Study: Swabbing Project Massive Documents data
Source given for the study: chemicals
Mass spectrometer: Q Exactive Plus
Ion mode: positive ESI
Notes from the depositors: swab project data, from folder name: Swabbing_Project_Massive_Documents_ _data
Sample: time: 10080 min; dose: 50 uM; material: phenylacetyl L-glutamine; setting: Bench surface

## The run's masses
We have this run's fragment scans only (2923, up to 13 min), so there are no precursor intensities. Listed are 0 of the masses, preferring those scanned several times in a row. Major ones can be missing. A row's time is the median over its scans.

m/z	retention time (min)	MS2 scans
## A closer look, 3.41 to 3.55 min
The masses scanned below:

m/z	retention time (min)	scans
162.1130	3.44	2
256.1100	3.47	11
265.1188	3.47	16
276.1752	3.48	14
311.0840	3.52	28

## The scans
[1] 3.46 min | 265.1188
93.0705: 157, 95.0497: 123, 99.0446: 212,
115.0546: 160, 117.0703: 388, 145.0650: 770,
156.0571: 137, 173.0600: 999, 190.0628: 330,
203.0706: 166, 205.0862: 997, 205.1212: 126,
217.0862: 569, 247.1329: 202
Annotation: Ion formula probably C13H17N2O4+. (p = 0.60).
Peak assignments:
  205.0862 C12H13O3+ (loss of CH4N2O)
  203.0706 C12H11O3+ (loss of CH6N2O)
  190.0628 C11H10O3+•
  173.0600 C11H9O2+ (loss of C2H8N2O2)
  156.0571 C11H8O+•
  145.0650 C10H9O+
  117.0703 C9H9+
  115.0546 C9H7+
  99.0446 C5H7O2+
  95.0497 C6H7O+
  93.0705 C7H9+

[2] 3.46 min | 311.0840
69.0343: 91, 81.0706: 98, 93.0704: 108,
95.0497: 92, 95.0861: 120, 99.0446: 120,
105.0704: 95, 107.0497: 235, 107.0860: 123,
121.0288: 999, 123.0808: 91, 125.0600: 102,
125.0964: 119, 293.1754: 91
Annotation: Fragments with one fitting formula: 107.0860 C8H11+, 105.0704 C8H9+, 99.0446 C5H7O2+, 95.0861 C7H11+, 95.0497 C6H7O+, 93.0704 C7H9+, 81.0706 C6H9+, 69.0343 C4H5O+. Formula candidates: C18H16O3P+ 0.49; C19H16ClO2+ 0.46. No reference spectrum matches.

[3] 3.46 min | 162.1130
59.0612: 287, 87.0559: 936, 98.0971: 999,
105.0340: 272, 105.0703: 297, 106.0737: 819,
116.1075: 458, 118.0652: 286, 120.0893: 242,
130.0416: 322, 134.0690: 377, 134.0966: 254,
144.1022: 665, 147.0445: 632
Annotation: Composition C7H16NO3+; not identified further. Some main peaks are unassigned, so the spectrum may be mixed.

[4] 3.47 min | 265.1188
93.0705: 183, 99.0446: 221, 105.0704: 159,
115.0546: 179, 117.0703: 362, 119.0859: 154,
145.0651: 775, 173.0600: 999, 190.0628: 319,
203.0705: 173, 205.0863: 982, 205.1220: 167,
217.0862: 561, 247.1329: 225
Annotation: Ion formula probably C13H17N2O4+. (p = 0.60).
Peak assignments:
  205.0863 C12H13O3+ (loss of CH4N2O)
  203.0705 C12H11O3+ (loss of CH6N2O)
  190.0628 C11H10O3+•
  173.0600 C11H9O2+ (loss of C2H8N2O2)
  145.0651 C10H9O+
  119.0859 C9H11+
  117.0703 C9H9+
  115.0546 C9H7+
  105.0704 C8H9+
  99.0446 C5H7O2+
  93.0705 C7H9+

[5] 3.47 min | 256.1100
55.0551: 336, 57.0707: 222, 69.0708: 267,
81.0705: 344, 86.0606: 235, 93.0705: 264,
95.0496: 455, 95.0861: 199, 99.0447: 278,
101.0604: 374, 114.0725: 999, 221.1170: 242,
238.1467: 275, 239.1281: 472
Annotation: Fragments with one fitting formula: 101.0604 C5H9O2+, 99.0447 C5H7O2+, 95.0861 C7H11+, 93.0705 C7H9+, 86.0606 C4H8NO+, 81.0705 C6H9+, 69.0708 C5H9+, 57.0707 C4H9+, 55.0551 C4H7+. Formula: undetermined. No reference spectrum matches.

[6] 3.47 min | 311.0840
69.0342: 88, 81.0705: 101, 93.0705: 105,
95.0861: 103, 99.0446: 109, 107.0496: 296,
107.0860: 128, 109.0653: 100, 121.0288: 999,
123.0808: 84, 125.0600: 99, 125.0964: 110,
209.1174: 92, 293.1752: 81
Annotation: Fragments with one fitting formula: 107.0860 C8H11+, 99.0446 C5H7O2+, 95.0861 C7H11+, 93.0705 C7H9+, 81.0705 C6H9+, 69.0342 C4H5O+. Formula candidates: C18H16O3P+ 0.50; C19H16ClO2+ 0.46. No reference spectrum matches.

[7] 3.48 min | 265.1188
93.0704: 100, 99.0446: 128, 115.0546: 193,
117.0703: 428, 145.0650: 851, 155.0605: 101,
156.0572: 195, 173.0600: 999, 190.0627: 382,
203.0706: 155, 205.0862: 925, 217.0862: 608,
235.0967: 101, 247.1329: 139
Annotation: Ion C13H17N2O4+, likely [M+H]+ of C13H16N2O4; structure open. (p = 0.75).
Peak assignments:
  205.0862 C12H13O3+ (loss of CH4N2O)
  203.0706 C12H11O3+ (loss of CH6N2O)
  190.0627 C11H10O3+•
  173.0600 C11H9O2+ (loss of C2H8N2O2)
  156.0572 C11H8O+•
  155.0605 C10H7N2+
  145.0650 C10H9O+
  117.0703 C9H9+
  115.0546 C9H7+
  99.0446 C5H7O2+
  93.0704 C7H9+

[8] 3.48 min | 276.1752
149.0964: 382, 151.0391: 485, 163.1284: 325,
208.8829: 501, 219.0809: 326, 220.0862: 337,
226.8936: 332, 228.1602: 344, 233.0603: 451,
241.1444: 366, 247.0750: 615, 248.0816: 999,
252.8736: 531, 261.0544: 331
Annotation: Formula: undetermined. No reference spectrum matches.

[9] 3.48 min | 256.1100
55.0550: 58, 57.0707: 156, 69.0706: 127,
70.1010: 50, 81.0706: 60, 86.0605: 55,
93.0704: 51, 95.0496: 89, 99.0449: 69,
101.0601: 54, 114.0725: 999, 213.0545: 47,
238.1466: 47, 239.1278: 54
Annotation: Fragments with one fitting formula: 99.0449 C5H7O2+, 93.0704 C7H9+, 86.0605 C4H8NO+, 81.0706 C6H9+, 69.0706 C5H9+, 57.0707 C4H9+, 55.0550 C4H7+. Formula: undetermined. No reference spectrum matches.

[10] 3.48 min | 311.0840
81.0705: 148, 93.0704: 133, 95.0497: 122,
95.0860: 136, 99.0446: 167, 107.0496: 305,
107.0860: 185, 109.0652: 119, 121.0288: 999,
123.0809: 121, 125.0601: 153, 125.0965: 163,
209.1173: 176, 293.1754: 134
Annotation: Fragments with one fitting formula: 107.0860 C8H11+, 95.0860 C7H11+, 93.0704 C7H9+, 81.0705 C6H9+. Formula candidates: C18H16O3P+ 0.48; C19H16ClO2+ 0.45. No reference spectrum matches.

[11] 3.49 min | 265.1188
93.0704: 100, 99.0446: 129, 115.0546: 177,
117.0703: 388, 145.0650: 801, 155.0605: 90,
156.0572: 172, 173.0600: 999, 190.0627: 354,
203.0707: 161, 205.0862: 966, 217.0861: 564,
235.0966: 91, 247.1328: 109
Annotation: Ion C13H17N2O4+, likely [M+H]+ of C13H16N2O4; structure open. (p = 0.75).
Peak assignments:
  205.0862 C12H13O3+ (loss of CH4N2O)
  203.0707 C12H11O3+ (loss of CH6N2O)
  190.0627 C11H10O3+•
  173.0600 C11H9O2+ (loss of C2H8N2O2)
  156.0572 C11H8O+•
  155.0605 C10H7N2+
  145.0650 C10H9O+
  117.0703 C9H9+
  115.0546 C9H7+
  99.0446 C5H7O2+
  93.0704 C7H9+

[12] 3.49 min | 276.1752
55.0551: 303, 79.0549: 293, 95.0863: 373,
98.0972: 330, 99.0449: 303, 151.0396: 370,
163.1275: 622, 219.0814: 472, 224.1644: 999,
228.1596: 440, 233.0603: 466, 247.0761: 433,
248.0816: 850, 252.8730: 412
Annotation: Ion formula probably C20H22N+. This spectrum alone may not be enough to confirm it. Some main peaks are unassigned, so the spectrum may be mixed.

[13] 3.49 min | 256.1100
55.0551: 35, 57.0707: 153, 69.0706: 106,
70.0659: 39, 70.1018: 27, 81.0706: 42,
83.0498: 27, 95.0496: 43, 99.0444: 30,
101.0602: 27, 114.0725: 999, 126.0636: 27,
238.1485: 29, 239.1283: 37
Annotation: Fragments with one fitting formula: 69.0706 C5H9+, 57.0707 C4H9+. Formula: undetermined. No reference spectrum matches.

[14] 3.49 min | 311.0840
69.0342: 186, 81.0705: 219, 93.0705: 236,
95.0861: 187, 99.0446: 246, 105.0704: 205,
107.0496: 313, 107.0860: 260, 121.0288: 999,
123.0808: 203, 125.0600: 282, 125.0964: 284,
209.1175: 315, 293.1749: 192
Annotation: Fragments with one fitting formula: 107.0860 C8H11+, 105.0704 C8H9+, 95.0861 C7H11+, 93.0705 C7H9+, 81.0705 C6H9+, 69.0342 C4H5O+. Formula: undetermined. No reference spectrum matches.

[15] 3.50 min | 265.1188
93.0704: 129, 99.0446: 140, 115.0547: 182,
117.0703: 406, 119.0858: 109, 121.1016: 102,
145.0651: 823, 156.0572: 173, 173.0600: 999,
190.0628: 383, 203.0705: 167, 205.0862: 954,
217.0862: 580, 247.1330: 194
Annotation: Ion formula probably C13H17N2O4+. (p = 0.60).
Peak assignments:
  205.0862 C12H13O3+ (loss of CH4N2O)
  203.0705 C12H11O3+ (loss of CH6N2O)
  190.0628 C11H10O3+•
  173.0600 C11H9O2+ (loss of C2H8N2O2)
  156.0572 C11H8O+•
  145.0651 C10H9O+
  121.1016 C9H13+
  119.0858 C9H11+
  117.0703 C9H9+
  115.0547 C9H7+
  99.0446 C5H7O2+
  93.0704 C7H9+

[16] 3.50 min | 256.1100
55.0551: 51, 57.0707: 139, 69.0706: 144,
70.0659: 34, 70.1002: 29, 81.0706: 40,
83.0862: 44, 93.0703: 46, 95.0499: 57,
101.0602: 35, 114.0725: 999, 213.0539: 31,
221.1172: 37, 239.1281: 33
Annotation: Ion formula probably C13H19ClNO2+. This spectrum alone may not be enough to confirm it. Some main peaks are unassigned, so the spectrum may be mixed.

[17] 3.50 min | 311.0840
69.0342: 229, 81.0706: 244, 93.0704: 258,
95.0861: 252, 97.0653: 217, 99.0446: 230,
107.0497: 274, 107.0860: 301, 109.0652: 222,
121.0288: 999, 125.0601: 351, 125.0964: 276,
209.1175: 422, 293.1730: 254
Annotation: Fragments with one fitting formula: 107.0860 C8H11+, 99.0446 C5H7O2+, 95.0861 C7H11+, 93.0704 C7H9+, 81.0706 C6H9+, 69.0342 C4H5O+. Formula: undetermined. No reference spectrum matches.

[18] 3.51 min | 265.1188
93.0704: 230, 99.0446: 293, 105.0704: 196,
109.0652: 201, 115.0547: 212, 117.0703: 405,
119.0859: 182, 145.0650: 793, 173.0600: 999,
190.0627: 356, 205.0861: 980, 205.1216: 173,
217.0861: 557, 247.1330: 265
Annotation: Ion formula probably C13H17N2O4+. (p = 0.60).
Peak assignments:
  205.0861 C12H13O3+ (loss of CH4N2O)
  190.0627 C11H10O3+•
  173.0600 C11H9O2+ (loss of C2H8N2O2)
  145.0650 C10H9O+
  119.0859 C9H11+
  117.0703 C9H9+
  115.0547 C9H7+
  109.0652 C7H9O+
  105.0704 C8H9+
  99.0446 C5H7O2+
  93.0704 C7H9+

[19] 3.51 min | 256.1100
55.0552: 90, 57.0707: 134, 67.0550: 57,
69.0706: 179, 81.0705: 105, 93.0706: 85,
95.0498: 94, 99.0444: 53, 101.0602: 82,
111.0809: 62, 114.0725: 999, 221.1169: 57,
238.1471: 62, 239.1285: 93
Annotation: Fragments with one fitting formula: 95.0498 C6H7O+, 93.0706 C7H9+, 81.0705 C6H9+, 69.0706 C5H9+, 67.0550 C5H7+, 57.0707 C4H9+, 55.0552 C4H7+. Formula: undetermined. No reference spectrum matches.

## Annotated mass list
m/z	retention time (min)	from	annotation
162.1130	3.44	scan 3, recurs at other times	probably C7H16NO3+ (the spectrum may be mixed) (perhaps background, or a peak's tail)
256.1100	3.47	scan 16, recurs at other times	tentatively C13H19ClNO2+ (the spectrum may be mixed) (perhaps background, or a peak's tail)
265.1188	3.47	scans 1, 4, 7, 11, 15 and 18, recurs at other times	probably C13H16N2O4 [M+H]+ (perhaps background, or a peak's tail)
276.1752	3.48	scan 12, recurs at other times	tentatively C20H22N+ (the spectrum may be mixed) (perhaps background, or a peak's tail)
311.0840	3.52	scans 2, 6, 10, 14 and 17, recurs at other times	unknown (perhaps background, or a peak's tail)